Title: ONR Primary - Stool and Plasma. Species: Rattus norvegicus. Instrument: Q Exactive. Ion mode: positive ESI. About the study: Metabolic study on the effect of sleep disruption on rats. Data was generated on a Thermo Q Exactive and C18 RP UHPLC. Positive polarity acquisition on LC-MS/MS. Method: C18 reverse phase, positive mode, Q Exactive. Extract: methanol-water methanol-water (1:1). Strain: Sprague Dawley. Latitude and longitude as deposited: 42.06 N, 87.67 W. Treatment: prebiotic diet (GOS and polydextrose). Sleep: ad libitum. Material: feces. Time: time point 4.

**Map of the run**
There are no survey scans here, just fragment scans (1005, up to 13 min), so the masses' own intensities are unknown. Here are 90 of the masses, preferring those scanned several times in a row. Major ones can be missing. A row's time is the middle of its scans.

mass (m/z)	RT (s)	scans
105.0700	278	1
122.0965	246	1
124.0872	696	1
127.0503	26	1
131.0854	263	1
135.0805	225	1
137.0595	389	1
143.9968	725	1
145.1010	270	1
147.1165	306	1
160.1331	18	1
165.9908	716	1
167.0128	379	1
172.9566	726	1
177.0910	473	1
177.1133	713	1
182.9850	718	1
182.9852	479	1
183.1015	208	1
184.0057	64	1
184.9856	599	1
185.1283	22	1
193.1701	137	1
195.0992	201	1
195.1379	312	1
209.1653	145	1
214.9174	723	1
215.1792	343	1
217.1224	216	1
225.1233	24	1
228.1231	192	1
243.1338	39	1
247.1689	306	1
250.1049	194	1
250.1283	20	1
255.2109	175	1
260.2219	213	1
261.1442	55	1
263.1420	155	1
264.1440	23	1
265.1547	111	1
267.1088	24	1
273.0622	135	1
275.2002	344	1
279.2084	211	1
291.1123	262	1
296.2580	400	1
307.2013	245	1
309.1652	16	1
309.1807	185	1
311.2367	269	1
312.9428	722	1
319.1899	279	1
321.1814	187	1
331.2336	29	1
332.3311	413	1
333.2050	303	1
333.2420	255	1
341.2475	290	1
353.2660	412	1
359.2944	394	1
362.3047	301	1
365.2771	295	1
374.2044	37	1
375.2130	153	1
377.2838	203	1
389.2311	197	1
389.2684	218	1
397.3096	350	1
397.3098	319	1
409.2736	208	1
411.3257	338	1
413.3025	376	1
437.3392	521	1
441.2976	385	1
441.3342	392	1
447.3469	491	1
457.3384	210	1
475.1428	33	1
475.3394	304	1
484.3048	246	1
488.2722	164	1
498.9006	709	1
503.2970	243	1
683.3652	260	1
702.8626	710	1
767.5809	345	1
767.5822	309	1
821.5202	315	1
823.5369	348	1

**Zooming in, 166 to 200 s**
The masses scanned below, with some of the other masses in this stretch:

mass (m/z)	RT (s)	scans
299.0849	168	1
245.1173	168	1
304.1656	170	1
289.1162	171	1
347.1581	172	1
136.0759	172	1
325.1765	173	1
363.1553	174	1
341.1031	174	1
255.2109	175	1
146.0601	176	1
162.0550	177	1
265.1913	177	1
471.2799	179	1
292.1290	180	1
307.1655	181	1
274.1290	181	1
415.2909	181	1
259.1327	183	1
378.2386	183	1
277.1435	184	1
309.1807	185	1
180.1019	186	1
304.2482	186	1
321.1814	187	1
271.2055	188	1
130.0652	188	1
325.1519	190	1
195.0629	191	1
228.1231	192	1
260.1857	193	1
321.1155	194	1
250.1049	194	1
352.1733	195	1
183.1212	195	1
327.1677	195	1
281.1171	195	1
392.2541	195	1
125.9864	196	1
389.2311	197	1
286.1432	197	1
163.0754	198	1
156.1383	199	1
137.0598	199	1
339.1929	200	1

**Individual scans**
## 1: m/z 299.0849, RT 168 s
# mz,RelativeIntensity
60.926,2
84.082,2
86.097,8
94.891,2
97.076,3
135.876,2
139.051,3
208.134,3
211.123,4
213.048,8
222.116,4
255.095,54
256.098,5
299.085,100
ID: Candidate ion formulas, none certain: C16H15N2O2S+, score 0.67; C10H16N2NaO7+, score 0.33. Top candidate: [M+H]+ of C16H14N2O2S. Assuming C16H15N2O2S+: assigned product ions: 255.095 C15H15N2S+, 213.048 C12H9N2S+, 211.123 C14H15N2+, 139.051 C6H7N2O2+, 97.076 C5H9N2+. Neutral losses: CO2 to 255.095.

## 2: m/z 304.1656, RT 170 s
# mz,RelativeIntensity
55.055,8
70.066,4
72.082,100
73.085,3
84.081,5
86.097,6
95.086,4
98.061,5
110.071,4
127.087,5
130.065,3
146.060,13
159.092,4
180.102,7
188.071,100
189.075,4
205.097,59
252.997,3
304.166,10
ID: C16H21N3O3, seen as [M+H]+. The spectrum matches Val-trp, CC(C)C(N)C(=O)NC(Cc1c[nH]c2ccccc12)C(=O)O (MSI level 2).
Peak assignments: m/z 55.055 C4H7+ | m/z 70.066 C4H8N+ | m/z 72.082 C4H10N+ valine immonium | m/z 84.081 C5H10N+ | m/z 86.097 C5H12N+ | m/z 110.071 C5H8N3+ loss of C11H14O3 | m/z 127.087 C6H11N2O+ loss of C10H11NO2 | m/z 130.065 C9H8N+ indolylmethyl (quinolinium) | m/z 146.060 C9H8NO+ loss of C7H14N2O2 | m/z 159.092 C10H11N2+ tryptophan immonium | m/z 180.102 C10H14NO2+ loss of C6H8N2O | m/z 188.071 C11H10NO2+ loss of C5H12N2O | m/z 205.097 C11H13N2O2+ loss of C5H9NO | m/z 304.166 C16H22N3O3+ precursor

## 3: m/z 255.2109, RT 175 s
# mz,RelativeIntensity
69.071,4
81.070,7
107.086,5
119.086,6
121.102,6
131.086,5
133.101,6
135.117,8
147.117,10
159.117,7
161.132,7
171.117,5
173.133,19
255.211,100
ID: Composition C19H27+; not identified further.
Peak assignments: m/z 81.070 C6H9+ loss of C13H18 | m/z 107.086 C8H11+ loss of C11H16 | m/z 119.086 C9H11+ loss of C10H16 | m/z 121.102 C9H13+ loss of C10H14 | m/z 131.086 C10H11+ loss of C9H16 | m/z 133.101 C10H13+ loss of C9H14 | m/z 135.117 C10H15+ loss of C9H12 | m/z 147.117 C11H15+ loss of C8H12 | m/z 159.117 C12H15+ loss of C7H12 | m/z 161.132 C12H17+ loss of C7H10 | m/z 171.117 C13H15+ loss of C6H12 | m/z 173.133 C13H17+ loss of C6H10 | m/z 255.211 C19H27+ precursor
Possible structures for C19H30O2 [M+H-2H2O]+ (probability): Androsterone, CC12CCC3C(CCC4CC(O)CCC43C)C1CCC2=O, p=28% | CC12C=CCC1C1C(O)CC3CC(O)CCC3(C)C1CC2, p=10% | other, p=62%

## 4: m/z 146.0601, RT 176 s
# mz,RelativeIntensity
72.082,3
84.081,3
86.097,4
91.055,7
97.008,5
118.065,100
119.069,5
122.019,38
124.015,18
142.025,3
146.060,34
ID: Composition C9H8NO+; not identified further.
Peak assignments: m/z 91.055 C7H7+ loss of C2HNO | m/z 118.065 C8H8N+ loss of CO | m/z 146.060 C9H8NO+ precursor

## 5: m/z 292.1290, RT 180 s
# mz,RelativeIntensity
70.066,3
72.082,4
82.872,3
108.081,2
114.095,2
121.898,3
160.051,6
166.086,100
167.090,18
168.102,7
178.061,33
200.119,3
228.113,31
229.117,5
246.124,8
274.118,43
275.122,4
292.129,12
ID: Ion C14H18N3O4+, likely [M+H]+ of C14H17N3O4; structure open.
Peak assignments: m/z 72.082 C4H10N+ | m/z 160.051 C8H6N3O+ loss of C6H12O3 | m/z 166.086 C9H12NO2+ loss of C5H6N2O2 | m/z 168.102 C9H14NO2+ loss of C5H4N2O2 | m/z 178.061 C8H8N3O2+ loss of C6H10O2 | m/z 228.113 C13H14N3O+ loss of CH2O2 + H2O | m/z 246.124 C13H16N3O2+ loss of CH2O2 | m/z 274.118 C14H16N3O3+ loss of H2O | m/z 292.129 C14H18N3O4+ precursor

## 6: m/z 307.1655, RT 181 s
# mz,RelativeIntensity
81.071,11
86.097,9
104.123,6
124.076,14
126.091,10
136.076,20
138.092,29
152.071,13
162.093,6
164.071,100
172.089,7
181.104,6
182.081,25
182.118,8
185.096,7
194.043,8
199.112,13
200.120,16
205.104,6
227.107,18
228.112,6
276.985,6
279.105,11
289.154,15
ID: Composition C16H23N2O4+; not identified further. A better scan would help confirm this.
Peak assignments: m/z 81.071 C6H9+ | m/z 86.097 C5H12N+ | m/z 124.076 C7H10NO+ loss of C9H13NO3 | m/z 126.091 C7H12NO+ loss of C9H11NO3 | m/z 136.076 C8H10NO+ loss of C8H13NO3 | m/z 138.092 C8H12NO+ loss of C8H11NO3 | m/z 152.071 C8H10NO2+ loss of C8H13NO2 | m/z 164.071 C9H10NO2+ loss of C7H13NO2 | m/z 182.081 C9H12NO3+ loss of C7H11NO | m/z 182.118 C10H16NO2+ loss of C6H7NO2 | m/z 185.096 C13H13O+ loss of C3H10N2O3 | m/z 199.112 C14H15O+ loss of C2H8N2O3 | m/z 200.120 C14H16O+• | m/z 227.107 C15H15O2+ | m/z 289.154 C16H21N2O3+ loss of H2O

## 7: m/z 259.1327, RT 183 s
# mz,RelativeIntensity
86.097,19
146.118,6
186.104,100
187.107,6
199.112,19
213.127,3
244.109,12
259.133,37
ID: Level 4: C16H19O3+.
Peak assignments: m/z 186.104 C13H14O+• | m/z 199.112 C14H15O+ loss of C2H4O2 | m/z 244.109 C15H16O3+• | m/z 259.133 C16H19O3+ precursor

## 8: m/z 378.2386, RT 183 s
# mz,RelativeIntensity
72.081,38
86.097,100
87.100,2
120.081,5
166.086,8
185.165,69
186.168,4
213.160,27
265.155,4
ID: Ion C20H32N3O4+, likely [M+H]+ of C20H31N3O4; structure open.
Peak assignments: m/z 72.081 C4H10N+ | m/z 86.097 C5H12N+ | m/z 120.081 C8H10N+ | m/z 166.086 C9H12NO2+ | m/z 185.165 C10H21N2O+ loss of C10H11NO3 | m/z 213.160 C11H21N2O2+ loss of C9H11NO2
Possible structures for C20H31N3O4 [M+H]+ (probability): Ile-Val-Phe, CCC(C)C(N)C(=O)NC(C(=O)NC(Cc1ccccc1)C(=O)O)C(C)C, p=44% | Leu-Val-Phe, CC(C)CC(N)C(=O)NC(C(=O)NC(Cc1ccccc1)C(=O)O)C(C)C, p=4% | Val-Ile-Phe, CCC(C)C(NC(=O)C(N)C(C)C)C(=O)NC(Cc1ccccc1)C(=O)O, p=3% | other, p=49%

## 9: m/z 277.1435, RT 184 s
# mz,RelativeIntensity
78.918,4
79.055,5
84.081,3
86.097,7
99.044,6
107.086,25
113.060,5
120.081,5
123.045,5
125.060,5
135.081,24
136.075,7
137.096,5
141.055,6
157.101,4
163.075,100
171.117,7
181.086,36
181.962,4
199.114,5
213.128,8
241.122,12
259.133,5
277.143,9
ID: Composition C16H21O4+; not identified further.
Peak assignments: m/z 79.055 C6H7+ loss of C10H14O4 | m/z 99.044 C5H7O2+ loss of C11H14O2 | m/z 107.086 C8H11+ loss of C8H10O4 | m/z 113.060 C6H9O2+ loss of C10H12O2 | m/z 123.045 C7H7O2+ loss of C9H14O2 | m/z 125.060 C7H9O2+ loss of C9H12O2 | m/z 135.081 C9H11O+ loss of C7H10O3 | m/z 137.096 C9H13O+ loss of C7H8O3 | m/z 141.055 C7H9O3+ loss of C9H12O | m/z 157.101 C12H13+ loss of C4H8O4 | m/z 163.075 C10H11O2+ loss of C6H10O2 | m/z 171.117 C13H15+ loss of C3H6O4 | m/z 181.086 C10H13O3+ loss of C6H8O | m/z 213.128 C15H17O+ loss of CH2O2 + H2O | m/z 241.122 C16H17O2+ loss of 2 H2O | m/z 259.133 C16H19O3+ loss of H2O | m/z 277.143 C16H21O4+ precursor

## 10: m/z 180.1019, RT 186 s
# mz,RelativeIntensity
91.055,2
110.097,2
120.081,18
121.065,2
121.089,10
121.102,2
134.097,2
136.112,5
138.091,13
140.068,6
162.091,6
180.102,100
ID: Composition C10H14NO2+; not identified further.
Peak assignments: m/z 91.055 C7H7+ loss of C3H7NO2 | m/z 110.097 C7H12N+ loss of C3H2O2 | m/z 120.081 C8H10N+ loss of C2H4O2 | m/z 121.065 C8H9O+ loss of C2H5NO | m/z 121.089 C8H11N+• | m/z 121.102 C9H13+ loss of CHNO2 | m/z 134.097 C9H12N+ loss of CH2O2 | m/z 136.112 C9H14N+ loss of CO2 | m/z 138.091 C8H12NO+ loss of C2H2O | m/z 162.091 C10H12NO+ loss of H2O | m/z 180.102 C10H14NO2+ precursor

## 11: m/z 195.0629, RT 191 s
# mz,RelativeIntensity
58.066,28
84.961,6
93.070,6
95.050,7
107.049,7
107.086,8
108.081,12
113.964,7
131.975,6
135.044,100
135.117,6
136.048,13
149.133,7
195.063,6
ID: Fragments with one fitting formula: 95.050 C6H7O+, 93.070 C7H9+.

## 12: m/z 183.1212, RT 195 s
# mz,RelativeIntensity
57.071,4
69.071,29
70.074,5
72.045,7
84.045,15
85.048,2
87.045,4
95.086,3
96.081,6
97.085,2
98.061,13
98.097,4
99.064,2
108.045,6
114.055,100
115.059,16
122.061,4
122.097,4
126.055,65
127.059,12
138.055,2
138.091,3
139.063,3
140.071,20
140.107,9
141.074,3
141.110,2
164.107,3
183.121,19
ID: Ion C10H16NO2+, likely [M+H]+ of C10H15NO2; structure open. The selected precursor is its M+1 isotope peak.

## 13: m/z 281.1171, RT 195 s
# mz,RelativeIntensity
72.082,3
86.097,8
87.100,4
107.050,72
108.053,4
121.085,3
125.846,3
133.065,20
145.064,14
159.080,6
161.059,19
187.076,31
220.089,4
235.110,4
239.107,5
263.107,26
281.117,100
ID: Neutral losses: H2O to 263.107. Fragments with one fitting formula: 107.050 C7H7O+, 86.097 C5H12N+.

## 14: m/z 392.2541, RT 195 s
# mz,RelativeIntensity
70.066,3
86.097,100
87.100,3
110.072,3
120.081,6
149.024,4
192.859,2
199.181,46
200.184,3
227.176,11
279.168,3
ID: Tentatively Leu-Leu-Phe, CC(C)CC(N)C(=O)NC(CC(C)C)C(=O)NC(Cc1ccccc1)C(=O)O or a related isomer (C21H33N3O4, [M+H]+).
Peak assignments: m/z 86.097 C5H12N+ | m/z 120.081 C8H10N+ | m/z 199.181 C11H23N2O+ loss of C10H11NO3 | m/z 227.176 C12H23N2O2+ loss of C9H11NO2
Possible structures for C21H33N3O4 [M+H]+ (probability): Leu-Leu-Phe, CC(C)CC(N)C(=O)NC(CC(C)C)C(=O)NC(Cc1ccccc1)C(=O)O, p=21% | Ile-Leu-Phe, CCC(C)C(N)C(=O)NC(CC(C)C)C(=O)NC(Cc1ccccc1)C(=O)O, p=5% | Leu-Ile-Phe, CCC(C)C(NC(=O)C(N)CC(C)C)C(=O)NC(Cc1ccccc1)C(=O)O, p=5% | Ile-Ile-Phe, CCC(C)C(N)C(=O)NC(C(=O)NC(Cc1ccccc1)C(=O)O)C(C)CC, p=4% | other, p=65%

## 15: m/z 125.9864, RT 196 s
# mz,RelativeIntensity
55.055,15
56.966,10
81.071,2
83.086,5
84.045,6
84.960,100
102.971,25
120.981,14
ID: Probably not a sample metabolite as such: calcium adduct ion, CaC3H4NO2+.

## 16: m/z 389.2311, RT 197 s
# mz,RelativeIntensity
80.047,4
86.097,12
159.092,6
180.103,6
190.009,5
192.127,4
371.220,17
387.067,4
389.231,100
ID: Fragments with one fitting formula: 159.092 C10H11N2+, 86.097 C5H12N+.

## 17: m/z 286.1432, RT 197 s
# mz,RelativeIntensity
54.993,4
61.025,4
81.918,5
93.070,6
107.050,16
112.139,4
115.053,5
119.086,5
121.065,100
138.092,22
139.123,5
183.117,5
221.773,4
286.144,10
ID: [M+H]+ of C17H19NO3, probably 3-(4-hydroxyphenyl)-N-[2-(4-hydroxyphenyl)ethyl]propanamide, O=C(CCc1ccc(O)cc1)NCCc1ccc(O)cc1.
Peak assignments: m/z 93.070 C7H9+ loss of C10H11NO3 | m/z 107.050 C7H7O+ hydroxybenzyl | m/z 119.086 C9H11+ loss of C8H9NO3 | m/z 121.065 C8H9O+ loss of C9H11NO2 | m/z 138.092 C8H12NO+ loss of C9H8O2 | m/z 183.117 C14H15+ loss of C3H5NO3 | m/z 286.144 C17H20NO3+ precursor
Possible structures for C17H19NO3 [M+H]+ (probability): 3-(4-hydroxyphenyl)-N-[2-(4-hydroxyphenyl)ethyl]propanamide, O=C(CCc1ccc(O)cc1)NCCc1ccc(O)cc1, p=71% | other, p=29%

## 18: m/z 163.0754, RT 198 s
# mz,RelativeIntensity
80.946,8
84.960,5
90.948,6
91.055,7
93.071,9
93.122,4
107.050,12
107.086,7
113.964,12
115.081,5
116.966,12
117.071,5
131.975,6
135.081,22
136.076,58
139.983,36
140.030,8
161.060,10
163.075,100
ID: Composition C10H11O2+; not identified further.

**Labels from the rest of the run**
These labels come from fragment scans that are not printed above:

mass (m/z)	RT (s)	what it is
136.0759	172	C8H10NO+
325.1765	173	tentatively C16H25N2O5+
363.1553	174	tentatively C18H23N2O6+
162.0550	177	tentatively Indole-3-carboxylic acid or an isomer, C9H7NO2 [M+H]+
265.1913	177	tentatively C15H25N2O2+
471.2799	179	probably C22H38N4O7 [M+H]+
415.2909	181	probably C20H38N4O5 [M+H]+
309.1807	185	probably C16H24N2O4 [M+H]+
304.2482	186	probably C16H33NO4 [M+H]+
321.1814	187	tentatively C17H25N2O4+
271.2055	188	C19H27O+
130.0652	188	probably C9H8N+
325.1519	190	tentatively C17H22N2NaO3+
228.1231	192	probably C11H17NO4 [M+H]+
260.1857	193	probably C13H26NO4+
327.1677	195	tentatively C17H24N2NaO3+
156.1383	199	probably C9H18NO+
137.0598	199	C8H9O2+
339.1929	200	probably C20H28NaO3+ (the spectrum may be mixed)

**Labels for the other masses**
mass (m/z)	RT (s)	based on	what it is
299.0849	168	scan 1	unassigned
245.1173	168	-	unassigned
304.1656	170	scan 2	putatively Val-trp, C16H21N3O3 [M+H]+
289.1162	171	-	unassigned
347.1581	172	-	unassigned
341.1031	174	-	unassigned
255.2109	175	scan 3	C19H27+
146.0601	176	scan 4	C9H8NO+
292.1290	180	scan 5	probably C14H17N3O4 [M+H]+
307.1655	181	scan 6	probably C16H23N2O4+
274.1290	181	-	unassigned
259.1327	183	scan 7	C16H19O3+
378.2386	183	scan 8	probably C20H31N3O4 [M+H]+
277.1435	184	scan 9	C16H21O4+
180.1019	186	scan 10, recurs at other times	C10H14NO2+ (perhaps background, or a peak's tail)
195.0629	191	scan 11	unassigned
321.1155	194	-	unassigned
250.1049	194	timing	probably [M+Na]+ of the molecule that gives 228.1231 (C11H17NO4)
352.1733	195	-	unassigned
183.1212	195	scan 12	perhaps an isotope peak of C10H16NO2+
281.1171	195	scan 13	unassigned
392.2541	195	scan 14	tentatively Leu-Leu-Phe or an isomer, C21H33N3O4 [M+H]+
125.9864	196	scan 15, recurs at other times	probably a calcium adduct ion (perhaps background, or a peak's tail)
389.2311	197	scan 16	unassigned
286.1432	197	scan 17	likely 3-(4-hydroxyphenyl)-N-[2-(4-hydroxyphenyl)ethyl]propanamide, C17H19NO3 [M+H]+
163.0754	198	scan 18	probably C10H11O2+

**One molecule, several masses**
- At 192 s, 2 masses probably come from one molecule, C11H17NO4: 228.1231 [M+H]+ and 250.1049 [M+Na]+.